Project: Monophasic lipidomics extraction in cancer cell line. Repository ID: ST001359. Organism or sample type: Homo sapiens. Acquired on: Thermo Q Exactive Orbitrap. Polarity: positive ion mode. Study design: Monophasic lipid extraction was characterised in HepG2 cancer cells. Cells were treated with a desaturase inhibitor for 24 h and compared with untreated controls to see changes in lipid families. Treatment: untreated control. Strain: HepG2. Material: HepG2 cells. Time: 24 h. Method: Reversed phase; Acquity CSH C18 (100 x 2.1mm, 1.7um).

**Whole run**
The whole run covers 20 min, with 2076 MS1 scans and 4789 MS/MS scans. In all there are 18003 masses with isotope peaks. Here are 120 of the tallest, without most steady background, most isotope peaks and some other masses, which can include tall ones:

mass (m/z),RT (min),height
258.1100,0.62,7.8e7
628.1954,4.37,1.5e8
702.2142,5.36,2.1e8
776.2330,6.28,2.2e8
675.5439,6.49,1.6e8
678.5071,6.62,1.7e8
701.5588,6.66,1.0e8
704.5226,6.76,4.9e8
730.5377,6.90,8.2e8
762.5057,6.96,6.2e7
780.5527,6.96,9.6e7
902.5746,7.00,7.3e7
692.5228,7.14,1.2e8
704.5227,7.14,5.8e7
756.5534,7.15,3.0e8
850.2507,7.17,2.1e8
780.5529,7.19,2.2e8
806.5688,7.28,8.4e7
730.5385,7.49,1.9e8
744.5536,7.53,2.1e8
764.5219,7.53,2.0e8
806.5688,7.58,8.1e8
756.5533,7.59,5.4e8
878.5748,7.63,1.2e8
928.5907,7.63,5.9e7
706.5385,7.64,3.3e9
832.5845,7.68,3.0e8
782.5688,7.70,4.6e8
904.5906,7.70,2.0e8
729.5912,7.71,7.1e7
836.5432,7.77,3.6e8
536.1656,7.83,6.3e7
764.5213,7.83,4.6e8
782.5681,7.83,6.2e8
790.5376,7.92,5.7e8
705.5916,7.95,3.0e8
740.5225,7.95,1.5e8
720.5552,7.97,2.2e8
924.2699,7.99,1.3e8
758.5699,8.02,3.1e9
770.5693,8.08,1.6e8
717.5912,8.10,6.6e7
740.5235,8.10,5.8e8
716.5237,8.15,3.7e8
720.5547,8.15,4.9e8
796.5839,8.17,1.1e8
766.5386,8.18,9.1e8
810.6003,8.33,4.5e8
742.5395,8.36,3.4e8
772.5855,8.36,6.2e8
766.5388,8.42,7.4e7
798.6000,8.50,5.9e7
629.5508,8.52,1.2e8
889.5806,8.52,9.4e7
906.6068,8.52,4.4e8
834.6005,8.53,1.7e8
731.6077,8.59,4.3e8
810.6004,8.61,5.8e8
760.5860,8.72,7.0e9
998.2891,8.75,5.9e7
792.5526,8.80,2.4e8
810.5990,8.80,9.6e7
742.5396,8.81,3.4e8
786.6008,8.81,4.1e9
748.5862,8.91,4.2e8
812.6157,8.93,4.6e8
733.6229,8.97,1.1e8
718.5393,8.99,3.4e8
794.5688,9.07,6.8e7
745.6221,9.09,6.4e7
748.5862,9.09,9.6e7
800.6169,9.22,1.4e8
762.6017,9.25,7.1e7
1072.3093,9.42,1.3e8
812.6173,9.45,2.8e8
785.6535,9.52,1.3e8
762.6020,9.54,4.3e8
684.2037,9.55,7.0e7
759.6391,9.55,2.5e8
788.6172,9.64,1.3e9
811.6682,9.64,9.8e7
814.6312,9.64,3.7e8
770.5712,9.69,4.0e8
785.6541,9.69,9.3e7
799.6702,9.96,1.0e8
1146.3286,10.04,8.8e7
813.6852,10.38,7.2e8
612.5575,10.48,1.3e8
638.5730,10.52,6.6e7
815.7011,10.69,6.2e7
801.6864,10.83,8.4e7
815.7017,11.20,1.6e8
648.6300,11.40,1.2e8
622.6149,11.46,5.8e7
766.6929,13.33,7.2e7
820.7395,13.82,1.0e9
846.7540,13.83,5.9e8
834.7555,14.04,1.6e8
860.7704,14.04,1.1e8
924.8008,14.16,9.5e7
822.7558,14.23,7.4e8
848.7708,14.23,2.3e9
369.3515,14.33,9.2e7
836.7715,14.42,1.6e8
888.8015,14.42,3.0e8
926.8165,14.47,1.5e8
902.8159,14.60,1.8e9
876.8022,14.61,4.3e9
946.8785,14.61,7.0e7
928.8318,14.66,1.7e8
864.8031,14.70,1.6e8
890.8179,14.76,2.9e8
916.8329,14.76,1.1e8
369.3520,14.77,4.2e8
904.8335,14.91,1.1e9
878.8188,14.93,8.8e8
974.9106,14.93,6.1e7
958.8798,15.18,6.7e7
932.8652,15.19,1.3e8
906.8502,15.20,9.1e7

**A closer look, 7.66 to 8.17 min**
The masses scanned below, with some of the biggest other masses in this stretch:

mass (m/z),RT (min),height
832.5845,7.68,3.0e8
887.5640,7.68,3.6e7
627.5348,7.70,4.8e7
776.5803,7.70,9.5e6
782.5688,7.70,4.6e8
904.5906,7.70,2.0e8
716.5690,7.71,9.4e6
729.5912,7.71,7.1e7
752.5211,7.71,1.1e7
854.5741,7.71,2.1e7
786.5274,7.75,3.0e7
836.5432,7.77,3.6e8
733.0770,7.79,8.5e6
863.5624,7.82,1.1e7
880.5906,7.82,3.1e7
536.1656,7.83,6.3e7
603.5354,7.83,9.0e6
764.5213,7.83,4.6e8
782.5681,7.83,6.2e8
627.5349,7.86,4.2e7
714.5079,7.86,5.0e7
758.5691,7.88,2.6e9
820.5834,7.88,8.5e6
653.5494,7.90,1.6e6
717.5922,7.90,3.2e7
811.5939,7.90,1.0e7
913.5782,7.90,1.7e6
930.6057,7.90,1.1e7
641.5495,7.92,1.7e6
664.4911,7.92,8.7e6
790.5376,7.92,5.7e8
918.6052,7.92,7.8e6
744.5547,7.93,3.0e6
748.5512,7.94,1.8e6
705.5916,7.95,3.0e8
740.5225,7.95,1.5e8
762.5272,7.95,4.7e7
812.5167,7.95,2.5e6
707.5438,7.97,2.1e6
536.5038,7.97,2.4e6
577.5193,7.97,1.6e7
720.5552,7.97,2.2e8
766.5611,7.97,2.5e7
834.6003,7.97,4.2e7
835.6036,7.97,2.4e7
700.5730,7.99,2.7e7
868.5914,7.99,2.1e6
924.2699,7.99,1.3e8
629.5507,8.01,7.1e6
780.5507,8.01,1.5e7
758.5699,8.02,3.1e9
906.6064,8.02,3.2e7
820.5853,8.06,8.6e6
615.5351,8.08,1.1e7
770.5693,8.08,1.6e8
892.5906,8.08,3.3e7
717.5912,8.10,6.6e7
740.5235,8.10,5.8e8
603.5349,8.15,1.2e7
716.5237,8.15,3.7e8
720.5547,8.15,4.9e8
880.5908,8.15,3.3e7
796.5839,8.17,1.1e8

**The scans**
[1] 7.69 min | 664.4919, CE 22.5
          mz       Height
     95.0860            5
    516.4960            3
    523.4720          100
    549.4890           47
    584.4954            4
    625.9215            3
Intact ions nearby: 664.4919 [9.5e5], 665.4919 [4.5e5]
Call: PE 30:0, C35H70NO8P, [M+H]+; phosphatidylethanolamine by its class-specific fragments.
Annotated peaks:
  95.0860 = C7H11+
  523.4720 = C33H63O4+

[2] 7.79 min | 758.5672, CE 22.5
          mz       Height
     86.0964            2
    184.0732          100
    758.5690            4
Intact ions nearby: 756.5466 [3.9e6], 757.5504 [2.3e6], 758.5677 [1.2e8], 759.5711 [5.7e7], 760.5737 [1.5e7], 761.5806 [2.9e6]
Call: Likely formula C42H80NO8P ([M+H]+, ion C42H81NO8P+). Likely class: Glycerophospholipids.
Annotated peaks:
  184.0732 = C5H15NO4P+
  758.5690 = C42H81NO8P+ precursor

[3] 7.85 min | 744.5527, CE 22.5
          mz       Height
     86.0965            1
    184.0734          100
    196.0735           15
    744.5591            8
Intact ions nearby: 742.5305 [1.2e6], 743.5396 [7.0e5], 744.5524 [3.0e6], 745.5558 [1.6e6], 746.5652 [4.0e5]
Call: Tentative composition C41H79NO8P+.
Annotated peaks:
  184.0734 = C5H15NO4P+
  196.0735 = C6H15NO4P+
  744.5591 = C41H79NO8P+ precursor

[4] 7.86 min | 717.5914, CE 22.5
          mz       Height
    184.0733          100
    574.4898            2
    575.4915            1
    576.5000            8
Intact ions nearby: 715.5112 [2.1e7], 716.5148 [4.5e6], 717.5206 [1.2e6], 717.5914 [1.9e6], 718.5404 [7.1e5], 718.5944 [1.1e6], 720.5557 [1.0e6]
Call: Likely formula C40H81N2O6P ([M+H]+, ion C40H82N2O6P+).
Annotated peaks:
  184.0733 = C5H15NO4P+

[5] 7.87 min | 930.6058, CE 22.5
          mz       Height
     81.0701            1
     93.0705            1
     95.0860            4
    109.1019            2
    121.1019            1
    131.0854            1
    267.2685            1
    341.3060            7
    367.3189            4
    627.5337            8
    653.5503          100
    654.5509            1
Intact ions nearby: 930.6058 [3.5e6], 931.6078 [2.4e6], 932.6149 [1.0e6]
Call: Fragments are those of a phosphatidylinositol. Mass fits PI 40:5, C49H85O13P, as [M+NH4]+.
Annotated peaks:
  341.3060 = C21H41O3+
  367.3189 = C23H43O3+
  627.5337 = C41H71O4+

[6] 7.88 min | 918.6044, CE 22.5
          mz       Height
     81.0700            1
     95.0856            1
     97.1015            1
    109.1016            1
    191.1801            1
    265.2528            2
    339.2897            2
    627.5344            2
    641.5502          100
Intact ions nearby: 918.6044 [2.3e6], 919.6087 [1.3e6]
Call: phosphatidylinositol; PI 39:4; C48H85O13P; [M+NH4]+.
Annotated peaks:
  641.5502 = C42H73O4+

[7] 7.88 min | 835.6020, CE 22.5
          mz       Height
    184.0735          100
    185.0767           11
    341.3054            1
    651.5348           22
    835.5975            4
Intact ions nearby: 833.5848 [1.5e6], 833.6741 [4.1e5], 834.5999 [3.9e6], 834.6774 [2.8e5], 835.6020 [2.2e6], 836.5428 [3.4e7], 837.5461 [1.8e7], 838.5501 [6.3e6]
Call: Likely the lipid PC 40:6 (C48H84NO8P, [M+H]+). What was isolated is the M+1 isotope of that ion.

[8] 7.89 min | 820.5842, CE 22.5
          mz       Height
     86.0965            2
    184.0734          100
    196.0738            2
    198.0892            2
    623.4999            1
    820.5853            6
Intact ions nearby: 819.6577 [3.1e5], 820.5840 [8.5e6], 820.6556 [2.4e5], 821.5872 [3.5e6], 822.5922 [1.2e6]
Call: Tentative composition C47H83NO8P+.
Annotated peaks:
  184.0734 = C5H15NO4P+
  820.5853 = C47H83NO8P+ precursor

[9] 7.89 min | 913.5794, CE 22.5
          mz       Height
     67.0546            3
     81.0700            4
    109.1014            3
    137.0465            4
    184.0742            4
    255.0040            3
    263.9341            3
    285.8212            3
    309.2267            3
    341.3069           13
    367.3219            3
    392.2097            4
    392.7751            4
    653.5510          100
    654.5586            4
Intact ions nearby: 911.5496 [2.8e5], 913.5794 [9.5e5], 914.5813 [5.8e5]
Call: Comes out with scan 5, and together they fit one molecule, C49H85O13P, as [M+NH4]+ there and [M+H]+ here. Lipid PI 40:5 (C49H85O13P, [M+H]+); chains and positions are not fixed.
Annotated peaks:
  81.0700 = C6H9+
  341.3069 = C21H41O3+

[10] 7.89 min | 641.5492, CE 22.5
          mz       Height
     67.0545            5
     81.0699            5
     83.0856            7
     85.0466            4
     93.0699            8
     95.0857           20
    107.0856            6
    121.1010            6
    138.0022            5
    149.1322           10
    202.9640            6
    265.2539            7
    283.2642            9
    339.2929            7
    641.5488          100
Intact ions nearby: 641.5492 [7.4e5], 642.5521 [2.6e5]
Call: Appears at about the same time as scan 6, whose fragments include this mass, so it may be a piece formed before the scan. Going by this scan only: Tentative composition C42H73O4+. A better scan would help confirm this.
Annotated peaks:
  67.0545 = C5H7+
  81.0699 = C6H9+
  83.0856 = C6H11+
  93.0699 = C7H9+
  95.0857 = C7H11+
  107.0856 = C8H11+
  121.1010 = C9H13+
  149.1322 = C11H17+
  265.2539 = C18H33O+
  283.2642 = C18H35O2+
  641.5488 = C42H73O4+ precursor

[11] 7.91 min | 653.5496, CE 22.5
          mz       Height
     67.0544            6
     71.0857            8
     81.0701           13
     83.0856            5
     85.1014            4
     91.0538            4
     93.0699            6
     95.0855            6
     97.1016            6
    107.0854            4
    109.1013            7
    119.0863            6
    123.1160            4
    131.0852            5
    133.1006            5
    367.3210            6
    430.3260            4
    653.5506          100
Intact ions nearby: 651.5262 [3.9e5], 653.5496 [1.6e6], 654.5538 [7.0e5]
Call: Elutes with scan 5, which has this ion among its fragments, so it may be a piece formed before the scan. Going by this scan only: The ion is C43H73O4+. Likely class: Glycerolipids.
Annotated peaks:
  67.0544 = C5H7+
  71.0857 = C5H11+
  81.0701 = C6H9+
  83.0856 = C6H11+
  85.1014 = C6H13+
  91.0538 = C7H7+
  93.0699 = C7H9+
  95.0855 = C7H11+
  97.1016 = C7H13+
  107.0854 = C8H11+
  109.1013 = C8H13+
  119.0863 = C9H11+
  123.1160 = C9H15+
  131.0852 = C10H11+
  133.1006 = C10H13+
  367.3210 = C23H43O3+
  653.5506 = C43H73O4+ precursor

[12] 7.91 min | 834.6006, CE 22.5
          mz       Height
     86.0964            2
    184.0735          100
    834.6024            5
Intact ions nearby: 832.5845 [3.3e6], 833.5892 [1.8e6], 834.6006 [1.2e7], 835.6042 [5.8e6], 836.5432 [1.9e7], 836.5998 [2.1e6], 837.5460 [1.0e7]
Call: Likely formula C48H84NO8P ([M+H]+, ion C48H85NO8P+).
Annotated peaks:
  184.0735 = C5H15NO4P+
  834.6024 = C48H85NO8P+ precursor

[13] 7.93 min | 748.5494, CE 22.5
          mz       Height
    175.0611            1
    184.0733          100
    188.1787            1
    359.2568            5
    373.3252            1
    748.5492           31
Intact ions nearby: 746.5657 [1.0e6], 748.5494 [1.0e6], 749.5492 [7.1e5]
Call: Likely formula C40H78NO9P ([M+H]+, ion C40H79NO9P+).
Annotated peaks:
  184.0733 = C5H15NO4P+
  359.2568 = C23H35O3+
  748.5492 = C40H79NO9P+ precursor

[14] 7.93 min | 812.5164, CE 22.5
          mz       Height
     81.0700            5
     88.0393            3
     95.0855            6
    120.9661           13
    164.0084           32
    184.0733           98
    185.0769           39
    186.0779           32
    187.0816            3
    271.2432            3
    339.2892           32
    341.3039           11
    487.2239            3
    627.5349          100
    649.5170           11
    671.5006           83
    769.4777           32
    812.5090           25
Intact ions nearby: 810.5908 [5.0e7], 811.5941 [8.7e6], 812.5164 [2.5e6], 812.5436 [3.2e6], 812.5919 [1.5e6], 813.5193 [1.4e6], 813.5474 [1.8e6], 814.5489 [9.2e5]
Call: The ion is C45H76NNaO8P+. Likely class: Glycerophospholipids. This ion alone may not settle the call.
Annotated peaks:
  81.0700 = C6H9+
  95.0855 = C7H11+
  164.0084 = C2H8NNaO4P+
  341.3039 = C21H41O3+
  671.5006 = C43H68NaO4+
  769.4777 = C43H71NaO8P+ (loss of C2H5N)

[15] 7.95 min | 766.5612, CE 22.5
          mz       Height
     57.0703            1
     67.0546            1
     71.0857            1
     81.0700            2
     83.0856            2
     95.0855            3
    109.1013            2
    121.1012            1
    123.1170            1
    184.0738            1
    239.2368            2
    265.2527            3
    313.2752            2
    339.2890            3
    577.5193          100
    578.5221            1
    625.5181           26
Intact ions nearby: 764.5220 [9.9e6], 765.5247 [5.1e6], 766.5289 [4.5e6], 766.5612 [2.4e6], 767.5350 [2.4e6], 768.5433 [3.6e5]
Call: Likely formula C40H77O10P ([M+NH4]+, ion C40H81NO10P+). The spectrum may be mixed.
Annotated peaks:
  577.5193 = C37H69O4+
  625.5181 = C34H74O7P+

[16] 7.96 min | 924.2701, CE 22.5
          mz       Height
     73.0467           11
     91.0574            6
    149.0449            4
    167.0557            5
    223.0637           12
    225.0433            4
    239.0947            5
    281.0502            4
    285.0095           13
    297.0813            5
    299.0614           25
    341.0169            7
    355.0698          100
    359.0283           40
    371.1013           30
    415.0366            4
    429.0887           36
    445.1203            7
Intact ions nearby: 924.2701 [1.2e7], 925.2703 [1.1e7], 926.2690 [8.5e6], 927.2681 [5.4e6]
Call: Reads as siloxane background ion.

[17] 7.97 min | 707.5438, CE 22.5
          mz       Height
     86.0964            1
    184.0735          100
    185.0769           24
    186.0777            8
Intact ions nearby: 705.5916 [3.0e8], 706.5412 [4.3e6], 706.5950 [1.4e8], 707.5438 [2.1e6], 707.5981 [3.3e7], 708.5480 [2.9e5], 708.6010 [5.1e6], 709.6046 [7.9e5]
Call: Likely the lipid PC 30:0 (C38H76NO8P, [M+H]+). What was isolated is the M+1 isotope of that ion. The spectrum may be mixed.

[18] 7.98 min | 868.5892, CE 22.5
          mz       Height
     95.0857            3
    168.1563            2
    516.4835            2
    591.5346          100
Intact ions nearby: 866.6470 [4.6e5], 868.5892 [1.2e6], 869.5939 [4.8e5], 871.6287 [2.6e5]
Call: Likely formula C44H83O13P ([M+NH4]+, ion C44H87NO13P+).
Annotated peaks:
  591.5346 = C38H71O4+

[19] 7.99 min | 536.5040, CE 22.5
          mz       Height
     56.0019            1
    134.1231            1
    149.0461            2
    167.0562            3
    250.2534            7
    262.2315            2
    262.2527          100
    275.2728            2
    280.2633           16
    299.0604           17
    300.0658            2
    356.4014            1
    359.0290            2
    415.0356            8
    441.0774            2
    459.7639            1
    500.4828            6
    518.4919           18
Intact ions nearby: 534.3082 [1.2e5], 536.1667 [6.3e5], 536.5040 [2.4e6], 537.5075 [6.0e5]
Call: Tentatively the lipid Cer 34:2;O2 (C34H65NO3, [M+H]+).
Annotated peaks:
  250.2534 = C17H32N+
  262.2527 = C18H32N+
  280.2633 = C18H34NO+
  500.4828 = C34H62NO+ (loss of 2 H2O)
  518.4919 = C34H64NO2+ (loss of H2O)

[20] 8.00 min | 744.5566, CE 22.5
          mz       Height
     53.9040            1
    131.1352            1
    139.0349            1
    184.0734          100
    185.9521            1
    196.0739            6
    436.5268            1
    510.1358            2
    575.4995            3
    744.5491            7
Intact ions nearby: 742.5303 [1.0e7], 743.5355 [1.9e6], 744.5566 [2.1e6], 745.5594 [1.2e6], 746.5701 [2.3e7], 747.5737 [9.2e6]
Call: Tentative composition C41H79NO8P+.
Annotated peaks:
  184.0734 = C5H15NO4P+
  196.0739 = C6H15NO4P+
  744.5491 = C41H79NO8P+ precursor

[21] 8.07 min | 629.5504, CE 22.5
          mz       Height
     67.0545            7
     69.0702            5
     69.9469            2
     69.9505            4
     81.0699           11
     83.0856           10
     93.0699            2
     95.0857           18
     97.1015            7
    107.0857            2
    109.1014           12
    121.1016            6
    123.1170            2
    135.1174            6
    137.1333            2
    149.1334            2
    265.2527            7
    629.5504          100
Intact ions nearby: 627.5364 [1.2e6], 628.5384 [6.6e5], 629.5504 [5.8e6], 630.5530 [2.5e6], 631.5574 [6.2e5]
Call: Tentative composition C41H73O4+.
Annotated peaks:
  67.0545 = C5H7+
  69.0702 = C5H9+
  81.0699 = C6H9+
  83.0856 = C6H11+
  93.0699 = C7H9+
  95.0857 = C7H11+
  97.1015 = C7H13+
  107.0857 = C8H11+
  109.1014 = C8H13+
  121.1016 = C9H13+
  123.1170 = C9H15+
  135.1174 = C10H15+
  137.1333 = C10H17+
  149.1334 = C11H17+
  265.2527 = C18H33O+
  629.5504 = C41H73O4+ precursor

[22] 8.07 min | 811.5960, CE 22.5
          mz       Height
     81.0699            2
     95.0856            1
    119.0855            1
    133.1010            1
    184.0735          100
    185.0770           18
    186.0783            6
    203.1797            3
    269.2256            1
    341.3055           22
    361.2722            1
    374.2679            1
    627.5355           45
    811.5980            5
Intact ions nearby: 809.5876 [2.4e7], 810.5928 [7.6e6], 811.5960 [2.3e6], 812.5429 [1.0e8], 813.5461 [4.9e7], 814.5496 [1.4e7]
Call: Tentative composition C45H84N2O8P+. This ion alone may not settle the call.
Annotated peaks:
  184.0735 = C5H15NO4P+
  341.3055 = C21H41O3+
  811.5980 = C45H84N2O8P+ precursor

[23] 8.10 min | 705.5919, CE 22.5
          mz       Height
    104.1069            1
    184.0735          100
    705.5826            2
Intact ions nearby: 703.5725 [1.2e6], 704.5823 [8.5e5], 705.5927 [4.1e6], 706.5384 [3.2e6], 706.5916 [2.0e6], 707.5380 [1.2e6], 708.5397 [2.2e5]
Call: Likely formula C39H81N2O6P ([M+H]+, ion C39H82N2O6P+). Likely class: Sphingolipids.
Annotated peaks:
  184.0735 = C5H15NO4P+
  705.5826 = C39H82N2O6P+ precursor

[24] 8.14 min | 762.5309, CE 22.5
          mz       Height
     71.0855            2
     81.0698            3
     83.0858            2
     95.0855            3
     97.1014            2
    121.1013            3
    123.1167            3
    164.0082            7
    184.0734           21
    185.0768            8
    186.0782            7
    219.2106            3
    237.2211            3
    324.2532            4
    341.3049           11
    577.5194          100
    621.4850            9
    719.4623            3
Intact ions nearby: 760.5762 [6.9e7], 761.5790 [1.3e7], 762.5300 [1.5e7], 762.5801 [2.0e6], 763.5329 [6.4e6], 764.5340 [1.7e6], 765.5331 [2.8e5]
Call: Lipid: PS 34:1 (C40H76NO10P, [M+H]+).
Annotated peaks:
  341.3049 = C21H41O3+
  577.5194 = C37H69O4+
  621.4850 = C34H70O7P+

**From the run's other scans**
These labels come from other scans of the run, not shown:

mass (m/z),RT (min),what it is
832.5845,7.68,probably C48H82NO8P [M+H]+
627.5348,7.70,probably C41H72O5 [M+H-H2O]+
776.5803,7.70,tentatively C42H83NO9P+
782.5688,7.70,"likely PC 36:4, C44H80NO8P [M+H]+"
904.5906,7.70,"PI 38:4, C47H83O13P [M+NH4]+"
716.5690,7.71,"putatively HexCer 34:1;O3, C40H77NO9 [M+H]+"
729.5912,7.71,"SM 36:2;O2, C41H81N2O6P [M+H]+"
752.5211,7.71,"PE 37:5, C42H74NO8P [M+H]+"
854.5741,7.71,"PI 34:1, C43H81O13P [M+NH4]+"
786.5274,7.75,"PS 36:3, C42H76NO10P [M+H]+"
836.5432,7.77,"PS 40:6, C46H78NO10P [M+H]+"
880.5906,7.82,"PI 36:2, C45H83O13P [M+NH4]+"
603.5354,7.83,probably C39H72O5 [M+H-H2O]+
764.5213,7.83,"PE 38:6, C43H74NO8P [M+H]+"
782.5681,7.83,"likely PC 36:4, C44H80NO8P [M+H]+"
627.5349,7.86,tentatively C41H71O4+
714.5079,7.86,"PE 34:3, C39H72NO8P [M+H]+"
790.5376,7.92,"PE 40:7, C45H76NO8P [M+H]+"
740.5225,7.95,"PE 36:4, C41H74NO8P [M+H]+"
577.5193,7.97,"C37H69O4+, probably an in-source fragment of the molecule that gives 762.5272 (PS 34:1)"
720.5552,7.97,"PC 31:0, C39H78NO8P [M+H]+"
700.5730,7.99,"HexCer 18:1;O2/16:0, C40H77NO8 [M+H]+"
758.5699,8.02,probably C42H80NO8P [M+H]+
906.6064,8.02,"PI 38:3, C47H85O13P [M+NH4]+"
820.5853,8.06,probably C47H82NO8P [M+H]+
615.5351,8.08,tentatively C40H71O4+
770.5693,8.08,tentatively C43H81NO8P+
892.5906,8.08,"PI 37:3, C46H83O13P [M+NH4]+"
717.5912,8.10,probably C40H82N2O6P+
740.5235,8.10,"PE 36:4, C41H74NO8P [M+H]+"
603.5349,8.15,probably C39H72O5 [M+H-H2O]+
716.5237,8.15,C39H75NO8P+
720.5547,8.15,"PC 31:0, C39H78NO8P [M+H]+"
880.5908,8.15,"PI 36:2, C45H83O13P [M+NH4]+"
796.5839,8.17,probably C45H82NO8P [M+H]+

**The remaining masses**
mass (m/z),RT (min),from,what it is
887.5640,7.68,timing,probably [M+H]+ of the molecule that gives 904.5906 (PI 38:4)
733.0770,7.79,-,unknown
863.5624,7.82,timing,probably [M+H]+ of the molecule that gives 880.5906 (PI 36:2)
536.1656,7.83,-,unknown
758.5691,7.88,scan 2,probably C42H80NO8P [M+H]+
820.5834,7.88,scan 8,tentatively C47H83NO8P+
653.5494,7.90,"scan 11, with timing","C43H73O4+, probably an in-source fragment of the molecule that gives 930.6057 (PI 40:5)"
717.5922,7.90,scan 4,probably C40H81N2O6P [M+H]+
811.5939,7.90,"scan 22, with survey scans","probably an isotope peak of 808.5844, and not the ion that its scan alone suggests"
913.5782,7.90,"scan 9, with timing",probably [M+H]+ of the molecule that gives 930.6057 (PI 40:5)
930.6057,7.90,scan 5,"PI 40:5, C49H85O13P [M+NH4]+"
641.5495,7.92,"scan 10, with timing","C42H73O4+, probably an in-source fragment of the molecule that gives 918.6052 (PI 39:4)"
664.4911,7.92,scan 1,"PE 30:0, C35H70NO8P [M+H]+"
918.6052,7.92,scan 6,"PI 39:4, C48H85O13P [M+NH4]+"
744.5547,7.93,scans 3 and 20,tentatively C41H79NO8P+
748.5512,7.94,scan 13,probably C40H78NO9P [M+H]+
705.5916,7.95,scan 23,probably C39H81N2O6P [M+H]+
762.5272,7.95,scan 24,"PS 34:1, C40H76NO10P [M+H]+"
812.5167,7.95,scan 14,probably C45H76NNaO8P+
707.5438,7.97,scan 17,perhaps an isotope peak of C38H77NO8P+
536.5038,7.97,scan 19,"tentatively Cer 34:2;O2, C34H65NO3 [M+H]+"
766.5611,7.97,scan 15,probably C40H77O10P [M+NH4]+ (the spectrum may be mixed)
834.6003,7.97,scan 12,probably C48H84NO8P [M+H]+
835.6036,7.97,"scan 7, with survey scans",probably an isotope peak of 834.6003
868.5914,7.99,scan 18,probably C44H83O13P [M+NH4]+
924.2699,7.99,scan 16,probably a siloxane background ion
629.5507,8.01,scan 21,tentatively C41H73O4+
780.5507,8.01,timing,probably [M+Na]+ of the molecule that gives 758.5699 (C42H80NO8P)

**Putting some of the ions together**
- At 7.70 min, 2 masses probably come from one molecule, PI 38:4 (C47H83O13P): 904.5906 [M+NH4]+ and 887.5640 [M+H]+.
- At 7.82 min, 2 masses probably come from one molecule, PI 36:2 (C45H83O13P): 880.5906 [M+NH4]+ and 863.5624 [M+H]+.
- At 7.90 min, 3 masses probably come from one molecule, PI 40:5 (C49H85O13P): 930.6057 [M+NH4]+, 913.5782 [M+H]+ and 653.5494 fragment.
- At 7.92 min, 2 masses probably come from one molecule, PI 39:4 (C48H85O13P): 918.6052 [M+NH4]+ and 641.5495 fragment.
- At 7.95 min, 2 masses probably come from one molecule, PS 34:1 (C40H76NO10P): 762.5272 [M+H]+ and 577.5193 fragment.
- At 8.02 min, 2 masses probably come from one molecule, C42H80NO8P: 758.5699 [M+H]+ and 780.5507 [M+Na]+.